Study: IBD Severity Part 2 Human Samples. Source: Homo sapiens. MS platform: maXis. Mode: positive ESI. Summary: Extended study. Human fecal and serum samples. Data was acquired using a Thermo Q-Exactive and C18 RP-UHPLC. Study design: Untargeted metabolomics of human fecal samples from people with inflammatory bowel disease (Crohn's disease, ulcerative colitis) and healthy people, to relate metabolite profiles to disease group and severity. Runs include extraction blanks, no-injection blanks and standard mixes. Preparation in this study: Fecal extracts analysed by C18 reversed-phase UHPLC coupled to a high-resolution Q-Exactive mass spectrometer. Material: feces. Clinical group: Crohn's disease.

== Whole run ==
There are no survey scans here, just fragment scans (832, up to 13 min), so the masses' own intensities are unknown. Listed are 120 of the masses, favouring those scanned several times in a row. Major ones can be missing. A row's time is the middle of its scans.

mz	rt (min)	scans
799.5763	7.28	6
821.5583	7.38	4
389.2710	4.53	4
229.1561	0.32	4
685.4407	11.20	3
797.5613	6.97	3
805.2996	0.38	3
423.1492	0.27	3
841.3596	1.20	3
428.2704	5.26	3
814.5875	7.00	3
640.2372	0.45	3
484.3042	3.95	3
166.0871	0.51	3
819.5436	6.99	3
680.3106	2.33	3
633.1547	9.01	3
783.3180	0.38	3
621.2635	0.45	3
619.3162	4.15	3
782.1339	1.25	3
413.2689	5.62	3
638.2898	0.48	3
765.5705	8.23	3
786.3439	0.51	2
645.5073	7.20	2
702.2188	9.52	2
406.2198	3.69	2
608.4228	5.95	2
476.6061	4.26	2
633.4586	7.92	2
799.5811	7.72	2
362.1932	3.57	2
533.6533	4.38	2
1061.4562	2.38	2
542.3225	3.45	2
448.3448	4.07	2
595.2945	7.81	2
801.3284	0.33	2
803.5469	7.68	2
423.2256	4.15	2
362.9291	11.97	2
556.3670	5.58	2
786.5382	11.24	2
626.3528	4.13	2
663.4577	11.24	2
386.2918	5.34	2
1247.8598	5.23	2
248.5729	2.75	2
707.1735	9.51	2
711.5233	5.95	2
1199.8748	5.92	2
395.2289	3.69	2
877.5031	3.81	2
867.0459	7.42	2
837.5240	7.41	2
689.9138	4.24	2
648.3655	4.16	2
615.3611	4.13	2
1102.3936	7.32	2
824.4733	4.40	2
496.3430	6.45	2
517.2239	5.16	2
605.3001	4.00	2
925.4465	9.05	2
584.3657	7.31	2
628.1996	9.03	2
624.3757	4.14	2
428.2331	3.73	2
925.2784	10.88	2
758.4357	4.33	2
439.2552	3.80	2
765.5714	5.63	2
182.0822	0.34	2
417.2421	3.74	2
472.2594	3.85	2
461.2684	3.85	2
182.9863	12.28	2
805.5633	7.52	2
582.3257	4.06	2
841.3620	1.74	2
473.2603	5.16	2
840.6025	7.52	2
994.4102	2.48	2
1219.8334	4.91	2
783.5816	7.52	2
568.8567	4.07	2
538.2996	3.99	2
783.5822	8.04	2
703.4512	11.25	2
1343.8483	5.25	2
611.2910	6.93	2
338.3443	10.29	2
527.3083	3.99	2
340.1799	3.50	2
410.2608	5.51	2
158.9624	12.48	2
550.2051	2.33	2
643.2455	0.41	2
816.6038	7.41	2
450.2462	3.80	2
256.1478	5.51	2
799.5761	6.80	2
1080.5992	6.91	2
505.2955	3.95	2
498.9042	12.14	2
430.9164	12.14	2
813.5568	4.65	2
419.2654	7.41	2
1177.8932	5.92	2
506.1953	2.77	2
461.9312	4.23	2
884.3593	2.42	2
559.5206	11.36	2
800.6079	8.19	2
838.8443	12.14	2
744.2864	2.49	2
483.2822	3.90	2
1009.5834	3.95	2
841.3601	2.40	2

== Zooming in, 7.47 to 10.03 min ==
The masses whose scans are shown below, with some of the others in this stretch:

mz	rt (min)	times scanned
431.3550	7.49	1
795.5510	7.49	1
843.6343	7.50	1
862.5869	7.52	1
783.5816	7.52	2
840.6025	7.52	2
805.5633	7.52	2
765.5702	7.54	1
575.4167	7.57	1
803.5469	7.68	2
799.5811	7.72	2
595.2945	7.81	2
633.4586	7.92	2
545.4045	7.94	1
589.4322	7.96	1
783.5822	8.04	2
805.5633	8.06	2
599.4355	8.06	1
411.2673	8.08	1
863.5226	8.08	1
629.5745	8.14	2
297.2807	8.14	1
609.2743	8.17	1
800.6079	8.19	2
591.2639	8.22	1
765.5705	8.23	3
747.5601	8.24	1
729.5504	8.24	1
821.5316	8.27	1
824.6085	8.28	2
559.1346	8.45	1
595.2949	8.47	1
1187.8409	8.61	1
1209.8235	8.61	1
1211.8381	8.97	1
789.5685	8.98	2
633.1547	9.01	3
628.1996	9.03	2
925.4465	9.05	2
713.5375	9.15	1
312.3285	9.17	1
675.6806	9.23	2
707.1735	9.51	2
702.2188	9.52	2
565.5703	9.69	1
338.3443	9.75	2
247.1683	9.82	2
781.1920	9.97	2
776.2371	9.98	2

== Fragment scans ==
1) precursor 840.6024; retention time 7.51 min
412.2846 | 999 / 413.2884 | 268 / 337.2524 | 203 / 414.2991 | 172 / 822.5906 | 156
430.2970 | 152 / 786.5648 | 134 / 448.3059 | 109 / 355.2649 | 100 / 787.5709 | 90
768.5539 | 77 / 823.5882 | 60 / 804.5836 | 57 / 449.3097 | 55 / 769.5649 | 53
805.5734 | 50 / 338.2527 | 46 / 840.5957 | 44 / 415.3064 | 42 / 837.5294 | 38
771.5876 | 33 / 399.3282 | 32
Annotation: C50H82NO9+; most likely C50H81NO9 as [M+H]+. No structure assigned. (p = 0.89).
Fragment ions: m/z 337.2524 C24H33O+; m/z 338.2527 C16H36NO6+; m/z 412.2846 C26H38NO3+; m/z 414.2991 C26H40NO3+; m/z 415.3064 C23H43O6+; m/z 448.3059 C26H42NO5+; m/z 768.5539 C50H74NO5+; m/z 786.5648 C50H76NO6+; m/z 787.5709 C47H79O9+; m/z 822.5906 C50H80NO8+; m/z 840.5957 precursor
Chance of each structure for C50H81NO9 [M+H]+: CC(CCC(=O)OC1CCC2(C)C(C1)CC(O)C1C2CC(O)C2(C)C(C(C)CCC(=O)NCC(=O)O)CCC12)C1CCC2C3C(O)CC4CC(O)CCC4(C)C3CCC12C (in silico) 8%; CC(CCC(=O)O)C1CCC2C3C(O)CC4CC(OC(=O)CNC(=O)CCC(C)C5CCC6C7C(O)CC8CC(O)CCC8(C)C7CC(O)C56C)CCC4(C)C3CCC12C (in silico) 4%; CC(CCC(=O)NCC(=O)O)C1CCC2C3C(O)CC4CC(OC(=O)CCC(C)C5CCC6C7C(O)CC8CC(O)CCC8(C)C7CC(O)C56C)CCC4(C)C3CCC12C (in silico) 4%; not listed 84%

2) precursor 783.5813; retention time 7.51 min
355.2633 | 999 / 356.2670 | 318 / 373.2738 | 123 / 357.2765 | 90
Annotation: Best ion formula, uncertain: C48H79O8+. Another ion of the same compound would help confirm this. (p = 0.55).
Fragment ions: m/z 355.2633 C24H35O2+; m/z 373.2738 C24H37O3+

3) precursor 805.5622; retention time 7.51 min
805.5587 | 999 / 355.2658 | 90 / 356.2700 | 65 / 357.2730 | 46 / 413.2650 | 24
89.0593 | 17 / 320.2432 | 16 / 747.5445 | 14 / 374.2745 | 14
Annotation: Best ion formula, uncertain: C48H78NaO8+. Another ion of the same compound would help confirm this.

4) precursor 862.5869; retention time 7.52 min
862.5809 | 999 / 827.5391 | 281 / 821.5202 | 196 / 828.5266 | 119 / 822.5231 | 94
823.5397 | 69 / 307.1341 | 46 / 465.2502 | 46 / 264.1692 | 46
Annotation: Appears at about the same time as scan 1, and the two masses fit one molecule, C50H81NO9, as [M+H]+ there and [M+Na]+ here. That would make the ion C50H81NNaO9+.

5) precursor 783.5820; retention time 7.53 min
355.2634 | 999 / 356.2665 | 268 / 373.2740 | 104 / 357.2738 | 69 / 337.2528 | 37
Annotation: Tentatively CC(CCC(=O)O)C1CCC2C3C(O)CC4CC(OC(=O)CCC(C)C5CCC6C7C(O)CC8CC(O)CCC8(C)C7CC(O)C56C)CCC4(C)C3CCC12C or a related isomer (C48H78O8, [M+H]+). (p = 0.51).
Fragment ions: m/z 355.2634 C24H35O2+; m/z 373.2740 C24H37O3+
Chance of each structure for C48H78O8 [M+H]+: CC(CCC(=O)O)C1CCC2C3C(O)CC4CC(OC(=O)CCC(C)C5CCC6C7C(O)CC8CC(O)CCC8(C)C7CC(O)C56C)CCC4(C)C3CCC12C 25%; CC(CCC(=O)OC1CCC2(C)C(C1)CC(O)C1C2CC(O)C2(C)C(C(C)CCC(=O)O)CCC12)C1CCC2C3CCC4CC(O)CCC4(C)C3CC(O)C12C 12%; CC(CCC(=O)OC1CCC2(C)C(C1)CC(O)C1C2CC(O)C2(C)C(C(C)CCC(=O)O)CCC12)C1CCC2C3C(O)CC4CC(O)CCC4(C)C3CCC12C 7%; not listed 56%

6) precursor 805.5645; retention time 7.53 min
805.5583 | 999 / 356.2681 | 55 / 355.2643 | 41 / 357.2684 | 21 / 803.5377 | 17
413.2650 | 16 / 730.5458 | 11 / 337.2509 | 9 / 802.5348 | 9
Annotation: Comes out with scan 5, and together they fit one molecule, C48H78O8, as [M+H]+ there and [M+Na]+ here. Tentatively CC(CCC(=O)O)C1CCC2C3C(O)CC4CC(OC(=O)CCC(C)C5CCC6C7C(O)CC8CC(O)CCC8(C)C7CC(O)C56C)CCC4(C)C3CCC12C or a related isomer (C48H78O8, [M+Na]+). Another ion of the same compound would help confirm this. (p = 0.51).
Fragment ions: m/z 355.2643 C24H35O2+; m/z 356.2681 C22H37NaO2+•; m/z 413.2650 C24H38NaO4+; m/z 805.5583 precursor

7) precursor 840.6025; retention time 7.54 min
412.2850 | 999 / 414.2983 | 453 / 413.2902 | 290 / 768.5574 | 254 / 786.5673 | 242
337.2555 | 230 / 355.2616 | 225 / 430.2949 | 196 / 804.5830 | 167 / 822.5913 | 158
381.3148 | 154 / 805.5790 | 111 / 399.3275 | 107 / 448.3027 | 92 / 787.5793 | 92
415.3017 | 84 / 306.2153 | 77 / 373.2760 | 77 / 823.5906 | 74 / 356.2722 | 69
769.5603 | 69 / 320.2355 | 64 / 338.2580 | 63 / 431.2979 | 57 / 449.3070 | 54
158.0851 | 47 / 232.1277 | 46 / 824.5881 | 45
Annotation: C50H82NO9+; most likely C50H81NO9 as [M+H]+. No structure assigned. (p = 0.88). Class: Steroids and steroid derivatives.
Fragment ions: m/z 320.2355 C23H30N+; m/z 355.2616 C24H35O2+; m/z 381.3148 C27H41O+; m/z 412.2850 C26H38NO3+; m/z 414.2983 C26H40NO3+; m/z 430.2949 C26H40NO4+; m/z 768.5574 C50H74NO5+; m/z 786.5673 C50H76NO6+
Chance of each structure for C50H81NO9 [M+H]+: CC(CCC(=O)OC1CCC2(C)C(C1)CC(O)C1C2CC(O)C2(C)C(C(C)CCC(=O)NCC(=O)O)CCC12)C1CCC2C3C(O)CC4CC(O)CCC4(C)C3CCC12C (in silico) 8%; CC(CCC(=O)O)C1CCC2C3C(O)CC4CC(OC(=O)CNC(=O)CCC(C)C5CCC6C7C(O)CC8CC(O)CCC8(C)C7CC(O)C56C)CCC4(C)C3CCC12C (in silico) 4%; CC(CCC(=O)NCC(=O)O)C1CCC2C3C(O)CC4CC(OC(=O)CCC(C)C5CCC6C7C(O)CC8CC(O)CCC8(C)C7CC(O)C56C)CCC4(C)C3CCC12C (in silico) 4%; not listed 84%

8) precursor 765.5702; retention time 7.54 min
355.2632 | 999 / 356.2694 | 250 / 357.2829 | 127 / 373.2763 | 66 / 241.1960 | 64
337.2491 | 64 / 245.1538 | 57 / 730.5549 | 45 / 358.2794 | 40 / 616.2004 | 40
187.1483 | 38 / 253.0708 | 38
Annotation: C48H77O7+; most likely C48H76O7 as [M+H]+. No structure assigned. (p = 0.73).
Fragment ions: m/z 245.1538 C16H21O2+; m/z 355.2632 C24H35O2+
Chance of each structure: CC(CCC(=O)OC1CCC2(C)C(C1)CC(O)C1C2CCC2(C)C(C(C)CCC(=O)O)CCC12)C1CCC2C3C(=O)CC4CC(O)CCC4(C)C3CCC12C as [M+H]+ 18%; CC(CCC(=O)O)C1CCC2C3C(O)CC4CC(OC(=O)CCC(C)C5CCC6C7C(O)CC8CC(O)CCC8(C)C7CC(O)C56C)CCC4(C)C3CCC12C as [M+H-H2O]+ 7%; CC(CCC(=O)OC1CCC2(C)C(C1)CC(O)C1C2CC(O)C2(C)C(C(C)CCC(=O)O)CCC12)C1CCC2C3C(O)CC4CC(O)CCC4(C)C3CCC12C as [M+H-H2O]+ 4%; not listed 71%

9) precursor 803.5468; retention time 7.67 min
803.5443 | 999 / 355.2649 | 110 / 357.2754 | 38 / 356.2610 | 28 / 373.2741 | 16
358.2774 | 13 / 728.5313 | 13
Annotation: Best ion formula, uncertain: C48H76NaO8+. A better scan would help confirm this.

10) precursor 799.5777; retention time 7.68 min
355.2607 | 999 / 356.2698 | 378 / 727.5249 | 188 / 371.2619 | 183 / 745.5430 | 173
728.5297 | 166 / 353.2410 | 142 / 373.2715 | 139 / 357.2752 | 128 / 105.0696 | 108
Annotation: Losses from the precursor: 3 H2O to 745.5430. Small ions: 105.0696 C8H9+.

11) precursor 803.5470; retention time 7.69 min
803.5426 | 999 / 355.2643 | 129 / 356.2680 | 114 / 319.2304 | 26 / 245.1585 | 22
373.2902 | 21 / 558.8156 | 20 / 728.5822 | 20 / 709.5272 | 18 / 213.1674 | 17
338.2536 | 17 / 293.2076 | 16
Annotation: Best ion formula, uncertain: C48H76NaO8+. (p = 0.77).
Fragment ions: m/z 293.2076 C16H30NaO3+; m/z 355.2643 C24H35O2+; m/z 356.2680 C22H37NaO2+•; m/z 373.2902 C28H37+; m/z 803.5426 precursor

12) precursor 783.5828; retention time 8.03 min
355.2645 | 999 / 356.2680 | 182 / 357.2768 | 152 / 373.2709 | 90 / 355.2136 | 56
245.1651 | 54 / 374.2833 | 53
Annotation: Best ion formula, uncertain: C48H79O8+.

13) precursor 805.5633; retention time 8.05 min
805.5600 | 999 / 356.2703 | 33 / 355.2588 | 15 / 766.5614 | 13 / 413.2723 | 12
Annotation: Tentatively CC(CCC(=O)O)C1CCC2C3C(O)CC4CC(OC(=O)CCC(C)C5CCC6C7C(O)CC8CC(O)CCC8(C)C7CC(O)C56C)CCC4(C)C3CCC12C or a related isomer (C48H78O8, [M+Na]+). Another ion of the same compound would help confirm this. (p = 0.51).
Fragment ions: m/z 355.2588 C22H36NaO2+; m/z 356.2703 C24H36O2+•; m/z 805.5600 precursor

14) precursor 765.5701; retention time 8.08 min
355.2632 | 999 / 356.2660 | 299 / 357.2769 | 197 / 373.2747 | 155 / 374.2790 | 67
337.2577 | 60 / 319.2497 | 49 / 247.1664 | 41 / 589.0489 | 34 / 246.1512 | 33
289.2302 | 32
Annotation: C48H77O7+; most likely C48H76O7 as [M+H]+. No structure assigned. (p = 0.73).
Fragment ions: m/z 337.2577 C17H37O6+; m/z 355.2632 C24H35O2+; m/z 357.2769 C24H37O2+; m/z 373.2747 C24H37O3+
Chance of each structure: CC(CCC(=O)OC1CCC2(C)C(C1)CC(O)C1C2CCC2(C)C(C(C)CCC(=O)O)CCC12)C1CCC2C3C(=O)CC4CC(O)CCC4(C)C3CCC12C as [M+H]+ 18%; CC(CCC(=O)O)C1CCC2C3C(O)CC4CC(OC(=O)CCC(C)C5CCC6C7C(O)CC8CC(O)CCC8(C)C7CC(O)C56C)CCC4(C)C3CCC12C as [M+H-H2O]+ 7%; CC(CCC(=O)OC1CCC2(C)C(C1)CC(O)C1C2CC(O)C2(C)C(C(C)CCC(=O)O)CCC12)C1CCC2C3C(O)CC4CC(O)CCC4(C)C3CCC12C as [M+H-H2O]+ 4%; not listed 71%

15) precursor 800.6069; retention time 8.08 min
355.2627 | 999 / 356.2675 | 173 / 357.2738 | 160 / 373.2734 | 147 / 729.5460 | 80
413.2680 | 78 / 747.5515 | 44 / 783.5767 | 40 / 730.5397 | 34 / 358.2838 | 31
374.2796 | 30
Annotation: Tentatively CC(CCC(=O)OC1CCC2(C)C(C1)CC(O)C1C2CC(O)C2(C)C(C(C)CCC(=O)O)CCC12)C1CCC2C3C(O)CC4CC(O)CCC4(C)C3CCC12C or a related isomer (C48H78O8, [M+NH4]+). (p = 0.52). Class: Steroids and steroid derivatives.
Fragment ions: m/z 355.2627 C24H35O2+; m/z 373.2734 C24H37O3+; m/z 413.2680 C26H37O4+; m/z 729.5460 C48H73O5+; m/z 783.5767 C48H79O8+

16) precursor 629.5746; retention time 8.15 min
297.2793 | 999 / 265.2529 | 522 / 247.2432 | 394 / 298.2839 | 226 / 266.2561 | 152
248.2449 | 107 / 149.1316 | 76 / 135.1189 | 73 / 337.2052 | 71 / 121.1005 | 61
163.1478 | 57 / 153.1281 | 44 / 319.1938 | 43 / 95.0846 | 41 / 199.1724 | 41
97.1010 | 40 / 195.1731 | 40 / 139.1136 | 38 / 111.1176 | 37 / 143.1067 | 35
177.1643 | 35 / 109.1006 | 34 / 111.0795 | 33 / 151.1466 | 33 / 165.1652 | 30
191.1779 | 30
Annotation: Best ion formula, uncertain: C38H77O6+. Another ion of the same compound would help confirm this. (p = 0.90).
Fragment ions: m/z 95.0846 C7H11+; m/z 97.1010 C7H13+; m/z 121.1005 C9H13+; m/z 149.1316 C11H17+; m/z 153.1281 C10H17O+; m/z 163.1478 C12H19+; m/z 265.2529 C18H33O+; m/z 297.2793 C19H37O2+

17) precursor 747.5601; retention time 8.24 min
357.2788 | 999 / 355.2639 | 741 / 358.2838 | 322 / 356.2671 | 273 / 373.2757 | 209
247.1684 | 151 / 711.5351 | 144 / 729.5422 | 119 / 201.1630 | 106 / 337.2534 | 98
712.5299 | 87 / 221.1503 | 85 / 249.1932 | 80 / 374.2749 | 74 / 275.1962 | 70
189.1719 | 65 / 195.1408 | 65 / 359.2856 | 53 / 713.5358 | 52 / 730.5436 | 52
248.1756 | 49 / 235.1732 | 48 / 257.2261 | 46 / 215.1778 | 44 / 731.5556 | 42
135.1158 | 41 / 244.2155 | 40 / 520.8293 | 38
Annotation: Comes out with scan 15, and together they fit one molecule, C48H78O8, as [M+NH4]+ there and [M+H-2H2O]+ here. So this ion is probably C48H75O6+.
Fragment ions: m/z 135.1158 C10H15+; m/z 201.1630 C15H21+; m/z 247.1684 C16H23O2+; m/z 257.2261 C19H29+; m/z 337.2534 C24H33O+; m/z 355.2639 C24H35O2+; m/z 357.2788 C24H37O2+; m/z 711.5351 C48H71O4+; m/z 729.5422 C48H73O5+

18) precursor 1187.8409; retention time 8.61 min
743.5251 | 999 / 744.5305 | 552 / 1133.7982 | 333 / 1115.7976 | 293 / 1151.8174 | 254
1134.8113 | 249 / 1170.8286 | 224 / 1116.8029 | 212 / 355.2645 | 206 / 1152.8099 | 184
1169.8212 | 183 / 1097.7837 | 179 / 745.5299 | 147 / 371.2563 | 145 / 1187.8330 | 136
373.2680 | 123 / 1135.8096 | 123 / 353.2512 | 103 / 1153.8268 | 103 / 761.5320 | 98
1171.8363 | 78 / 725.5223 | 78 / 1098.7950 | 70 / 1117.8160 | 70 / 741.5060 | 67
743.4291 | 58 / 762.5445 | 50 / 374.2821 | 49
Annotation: Best ion formula, uncertain: C60H112N10NaO12+. (p = 0.52).
Fragment ions: m/z 1115.7976 C58H108N8NaO11+; m/z 1116.8029 C59H106N9O11+; m/z 1135.8096 C58H107N10O12+; m/z 1169.8212 C60H110N10NaO11+; m/z 1170.8286 C60H111N10NaO11+•; m/z 1187.8330 precursor

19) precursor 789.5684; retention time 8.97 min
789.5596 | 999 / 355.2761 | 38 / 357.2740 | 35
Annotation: Ion formula C48H78NaO7+; adduct and structure open. Another ion of the same compound would help confirm this.

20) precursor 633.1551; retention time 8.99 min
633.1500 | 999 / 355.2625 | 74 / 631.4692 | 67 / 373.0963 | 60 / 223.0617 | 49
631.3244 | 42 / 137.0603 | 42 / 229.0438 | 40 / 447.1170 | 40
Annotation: Reads as siloxane background ion. A better scan would help confirm this. (p = 0.93)

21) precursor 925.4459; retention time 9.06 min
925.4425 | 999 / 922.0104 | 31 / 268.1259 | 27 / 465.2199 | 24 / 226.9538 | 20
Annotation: Best ion formula, uncertain: C44H70NaO19+. A better scan would help confirm this.

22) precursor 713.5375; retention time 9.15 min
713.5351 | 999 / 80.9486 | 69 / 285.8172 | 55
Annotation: Best ion formula, uncertain: C42H74NaO7+. Another ion of the same compound would help confirm this.

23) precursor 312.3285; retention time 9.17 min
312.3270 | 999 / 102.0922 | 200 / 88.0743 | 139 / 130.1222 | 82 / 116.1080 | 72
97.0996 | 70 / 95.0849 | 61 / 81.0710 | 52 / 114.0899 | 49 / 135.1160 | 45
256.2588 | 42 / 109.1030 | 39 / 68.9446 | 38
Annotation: Ion formula C20H42NO+; adduct and structure open. A better scan would help confirm this.

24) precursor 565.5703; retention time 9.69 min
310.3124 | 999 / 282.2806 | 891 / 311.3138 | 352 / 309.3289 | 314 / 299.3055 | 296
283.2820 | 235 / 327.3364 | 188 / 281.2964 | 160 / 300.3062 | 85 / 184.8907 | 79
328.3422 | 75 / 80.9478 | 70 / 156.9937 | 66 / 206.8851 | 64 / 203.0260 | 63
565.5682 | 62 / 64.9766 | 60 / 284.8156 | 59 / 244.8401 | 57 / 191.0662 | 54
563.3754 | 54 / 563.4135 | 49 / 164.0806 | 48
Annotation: Best ion formula, uncertain: C36H73N2O2+. This spectrum alone may not be enough to confirm it.

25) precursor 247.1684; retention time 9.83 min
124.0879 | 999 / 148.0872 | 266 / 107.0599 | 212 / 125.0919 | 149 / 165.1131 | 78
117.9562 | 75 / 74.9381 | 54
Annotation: Best ion formula, uncertain: C12H19N6+. A better scan would help confirm this.

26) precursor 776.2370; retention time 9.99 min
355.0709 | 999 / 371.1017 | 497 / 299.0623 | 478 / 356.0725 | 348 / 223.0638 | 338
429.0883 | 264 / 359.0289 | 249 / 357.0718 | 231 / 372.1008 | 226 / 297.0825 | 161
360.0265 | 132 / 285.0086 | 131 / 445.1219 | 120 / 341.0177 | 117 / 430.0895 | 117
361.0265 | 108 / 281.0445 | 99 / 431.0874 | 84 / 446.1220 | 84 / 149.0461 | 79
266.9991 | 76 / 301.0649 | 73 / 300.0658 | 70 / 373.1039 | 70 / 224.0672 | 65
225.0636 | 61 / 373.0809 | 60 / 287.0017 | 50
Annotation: Reads as siloxane background ion. (p = 0.95)

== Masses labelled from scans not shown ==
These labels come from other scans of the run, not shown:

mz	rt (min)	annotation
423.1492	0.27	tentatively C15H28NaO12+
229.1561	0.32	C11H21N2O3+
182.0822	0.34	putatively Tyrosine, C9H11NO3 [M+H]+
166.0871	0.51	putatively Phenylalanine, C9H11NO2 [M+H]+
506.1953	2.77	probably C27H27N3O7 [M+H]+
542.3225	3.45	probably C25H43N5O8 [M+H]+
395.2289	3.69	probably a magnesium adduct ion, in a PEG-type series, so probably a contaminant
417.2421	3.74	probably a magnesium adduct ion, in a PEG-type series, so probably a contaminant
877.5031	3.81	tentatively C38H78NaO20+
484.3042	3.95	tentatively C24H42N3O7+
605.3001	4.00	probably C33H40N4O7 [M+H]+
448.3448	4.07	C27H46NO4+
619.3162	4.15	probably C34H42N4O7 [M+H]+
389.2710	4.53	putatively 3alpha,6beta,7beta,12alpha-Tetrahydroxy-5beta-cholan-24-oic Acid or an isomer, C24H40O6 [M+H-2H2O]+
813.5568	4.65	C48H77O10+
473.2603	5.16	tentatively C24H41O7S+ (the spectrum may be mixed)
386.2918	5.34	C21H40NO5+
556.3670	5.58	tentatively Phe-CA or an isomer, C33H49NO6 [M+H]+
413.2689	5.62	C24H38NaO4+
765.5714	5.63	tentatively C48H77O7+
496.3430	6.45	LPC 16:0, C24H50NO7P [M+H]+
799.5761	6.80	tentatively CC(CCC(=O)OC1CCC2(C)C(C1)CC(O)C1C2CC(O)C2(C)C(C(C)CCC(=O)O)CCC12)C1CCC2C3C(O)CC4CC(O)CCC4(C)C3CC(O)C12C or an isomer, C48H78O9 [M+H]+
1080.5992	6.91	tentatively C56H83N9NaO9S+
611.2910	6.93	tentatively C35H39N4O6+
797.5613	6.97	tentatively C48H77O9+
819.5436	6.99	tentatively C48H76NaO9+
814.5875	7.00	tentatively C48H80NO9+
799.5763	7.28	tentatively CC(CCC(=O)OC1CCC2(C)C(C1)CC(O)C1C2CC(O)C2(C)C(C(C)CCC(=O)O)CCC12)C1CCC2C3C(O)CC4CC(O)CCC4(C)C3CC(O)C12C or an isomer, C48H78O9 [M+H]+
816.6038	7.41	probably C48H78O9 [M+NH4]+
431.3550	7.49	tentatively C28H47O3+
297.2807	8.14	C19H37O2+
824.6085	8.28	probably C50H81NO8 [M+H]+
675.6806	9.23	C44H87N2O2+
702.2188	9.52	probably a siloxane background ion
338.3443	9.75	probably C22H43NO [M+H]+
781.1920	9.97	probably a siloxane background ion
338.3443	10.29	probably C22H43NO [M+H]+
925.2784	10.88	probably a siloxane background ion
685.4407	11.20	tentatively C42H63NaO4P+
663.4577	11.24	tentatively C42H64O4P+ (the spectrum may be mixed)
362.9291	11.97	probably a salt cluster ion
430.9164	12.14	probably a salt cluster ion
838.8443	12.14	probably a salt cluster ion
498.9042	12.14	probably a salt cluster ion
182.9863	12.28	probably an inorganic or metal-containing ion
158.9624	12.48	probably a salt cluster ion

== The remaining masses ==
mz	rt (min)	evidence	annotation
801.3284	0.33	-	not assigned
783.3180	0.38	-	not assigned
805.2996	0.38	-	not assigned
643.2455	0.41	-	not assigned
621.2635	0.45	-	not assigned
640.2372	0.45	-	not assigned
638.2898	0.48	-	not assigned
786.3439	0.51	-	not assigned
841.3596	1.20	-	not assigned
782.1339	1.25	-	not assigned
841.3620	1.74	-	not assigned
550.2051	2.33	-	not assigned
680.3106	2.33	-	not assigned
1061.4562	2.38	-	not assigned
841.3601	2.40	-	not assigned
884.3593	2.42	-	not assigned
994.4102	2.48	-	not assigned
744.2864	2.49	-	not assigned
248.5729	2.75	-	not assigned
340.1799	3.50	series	probably an ethoxylated polymer, in a series 44.026 Da apart in neutral mass
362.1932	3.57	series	probably an ethoxylated polymer, in a series 44.026 Da apart in neutral mass
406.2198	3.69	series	probably an ethoxylated polymer, in a series 44.026 Da apart in neutral mass
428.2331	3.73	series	probably an ethoxylated polymer, in a series 44.026 Da apart in neutral mass
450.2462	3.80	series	probably an ethoxylated polymer, in a series 44.026 Da apart in neutral mass
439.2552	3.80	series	probably an ethoxylated polymer, in a series 44.026 Da apart in neutral mass
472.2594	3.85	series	probably an ethoxylated polymer, in a series 44.026 Da apart in neutral mass
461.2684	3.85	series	probably an ethoxylated polymer, in a series 44.026 Da apart in neutral mass
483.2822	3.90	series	probably an ethoxylated polymer, in a series 44.026 Da apart in neutral mass
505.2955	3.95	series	probably an ethoxylated polymer, in a series 44.026 Da apart in neutral mass
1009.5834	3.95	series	probably an ethoxylated polymer, in a series 44.026 Da apart in neutral mass
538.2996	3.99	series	probably an ethoxylated polymer, in a series 44.026 Da apart in neutral mass
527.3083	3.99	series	probably an ethoxylated polymer, in a series 44.026 Da apart in neutral mass
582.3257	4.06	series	probably an ethoxylated polymer, in a series 44.026 Da apart in neutral mass
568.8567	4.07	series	probably an ethoxylated polymer, in a series 44.026 Da apart in neutral mass
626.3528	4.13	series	probably an ethoxylated polymer, in a series 44.026 Da apart in neutral mass
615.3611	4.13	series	probably an ethoxylated polymer, in a series 44.026 Da apart in neutral mass
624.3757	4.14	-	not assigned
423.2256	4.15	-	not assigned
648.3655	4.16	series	probably an ethoxylated polymer, in a series 44.026 Da apart in neutral mass
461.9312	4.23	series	probably an ethoxylated polymer, in a series 44.026 Da apart in neutral mass
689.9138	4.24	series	probably an ethoxylated polymer, in a series 44.026 Da apart in neutral mass
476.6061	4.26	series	probably an ethoxylated polymer, in a series 44.026 Da apart in neutral mass
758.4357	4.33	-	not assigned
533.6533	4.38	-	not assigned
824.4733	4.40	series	probably an ethoxylated polymer, in a series 44.026 Da apart in neutral mass
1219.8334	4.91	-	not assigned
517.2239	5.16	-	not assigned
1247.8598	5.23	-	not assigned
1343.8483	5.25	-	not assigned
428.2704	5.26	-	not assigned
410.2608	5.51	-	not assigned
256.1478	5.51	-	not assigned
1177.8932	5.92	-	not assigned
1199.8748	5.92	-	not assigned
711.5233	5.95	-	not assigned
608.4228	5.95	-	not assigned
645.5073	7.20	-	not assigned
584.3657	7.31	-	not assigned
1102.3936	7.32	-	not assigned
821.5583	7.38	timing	probably [M+Na]+ of the molecule that gives 816.6038 (C48H78O9)
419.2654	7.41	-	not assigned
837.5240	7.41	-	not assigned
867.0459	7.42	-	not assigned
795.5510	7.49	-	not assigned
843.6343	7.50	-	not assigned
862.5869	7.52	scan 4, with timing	probably [M+Na]+ of the molecule that gives 840.6025 (C50H81NO9)
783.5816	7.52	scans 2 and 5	tentatively CC(CCC(=O)O)C1CCC2C3C(O)CC4CC(OC(=O)CCC(C)C5CCC6C7C(O)CC8CC(O)CCC8(C)C7CC(O)C56C)CCC4(C)C3CCC12C or an isomer, C48H78O8 [M+H]+
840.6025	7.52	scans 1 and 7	probably C50H81NO9 [M+H]+
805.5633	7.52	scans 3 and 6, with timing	probably [M+Na]+ of the molecule that gives 783.5816 (C48H78O8)
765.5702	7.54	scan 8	probably C48H76O7 [M+H]+
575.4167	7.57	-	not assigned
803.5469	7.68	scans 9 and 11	tentatively C48H76NaO8+
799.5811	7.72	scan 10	not assigned
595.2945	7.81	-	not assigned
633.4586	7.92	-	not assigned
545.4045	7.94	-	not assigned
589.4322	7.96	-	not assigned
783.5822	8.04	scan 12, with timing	probably [M+H]+ of the molecule that gives 805.5633 (C48H78O8)
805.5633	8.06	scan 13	tentatively CC(CCC(=O)O)C1CCC2C3C(O)CC4CC(OC(=O)CCC(C)C5CCC6C7C(O)CC8CC(O)CCC8(C)C7CC(O)C56C)CCC4(C)C3CCC12C or an isomer, C48H78O8 [M+Na]+
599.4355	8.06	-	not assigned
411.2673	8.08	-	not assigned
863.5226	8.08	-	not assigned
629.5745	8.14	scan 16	tentatively C38H77O6+
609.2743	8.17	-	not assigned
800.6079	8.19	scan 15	tentatively CC(CCC(=O)OC1CCC2(C)C(C1)CC(O)C1C2CC(O)C2(C)C(C(C)CCC(=O)O)CCC12)C1CCC2C3C(O)CC4CC(O)CCC4(C)C3CCC12C or an isomer, C48H78O8 [M+NH4]+
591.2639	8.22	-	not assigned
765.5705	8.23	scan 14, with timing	probably [M+H-H2O]+ of the molecule that gives 800.6079 (C48H78O8)
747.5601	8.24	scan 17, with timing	probably [M+H-2H2O]+ of the molecule that gives 800.6079 (C48H78O8)
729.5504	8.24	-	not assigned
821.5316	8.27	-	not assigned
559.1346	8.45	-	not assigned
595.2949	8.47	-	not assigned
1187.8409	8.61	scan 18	tentatively C60H112N10NaO12+
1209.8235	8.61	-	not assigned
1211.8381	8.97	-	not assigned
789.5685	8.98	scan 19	probably C48H78NaO7+
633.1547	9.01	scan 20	probably a siloxane background ion
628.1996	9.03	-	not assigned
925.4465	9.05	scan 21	tentatively C44H70NaO19+
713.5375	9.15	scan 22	tentatively C42H74NaO7+
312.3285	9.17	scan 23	probably C20H42NO+
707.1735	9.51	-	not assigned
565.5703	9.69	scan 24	tentatively C36H73N2O2+
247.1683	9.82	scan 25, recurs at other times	tentatively C12H19N6+ (perhaps background, or a peak's tail)
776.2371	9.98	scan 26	probably a siloxane background ion
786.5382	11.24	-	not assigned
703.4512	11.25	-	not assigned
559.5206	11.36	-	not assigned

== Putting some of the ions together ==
- At 7.41 min, 2 masses probably come from one molecule, C48H78O9: 816.6038 [M+NH4]+ and 821.5583 [M+Na]+.
- At 7.52 min, 2 masses probably come from one molecule, tentatively CC(CCC(=O)O)C1CCC2C3C(O)CC4CC(OC(=O)CCC(C)C5CCC6C7C(O)CC8CC(O)CCC8(C)C7CC(O)C56C)CCC4(C)C3CCC12C or an isomer (C48H78O8): 783.5816 [M+H]+ and 805.5633 [M+Na]+.
- At 7.52 min, 2 masses probably come from one molecule, C50H81NO9: 840.6025 [M+H]+ and 862.5869 [M+Na]+.
- At 8.06 min, 2 masses probably come from one molecule, tentatively CC(CCC(=O)O)C1CCC2C3C(O)CC4CC(OC(=O)CCC(C)C5CCC6C7C(O)CC8CC(O)CCC8(C)C7CC(O)C56C)CCC4(C)C3CCC12C or an isomer (C48H78O8): 805.5633 [M+Na]+ and 783.5822 [M+H]+.
- At 8.19 min, 3 masses probably come from one molecule, tentatively CC(CCC(=O)OC1CCC2(C)C(C1)CC(O)C1C2CC(O)C2(C)C(C(C)CCC(=O)O)CCC12)C1CCC2C3C(O)CC4CC(O)CCC4(C)C3CCC12C or an isomer (C48H78O8): 800.6079 [M+NH4]+, 765.5705 [M+H-H2O]+ and 747.5601 [M+H-2H2O]+.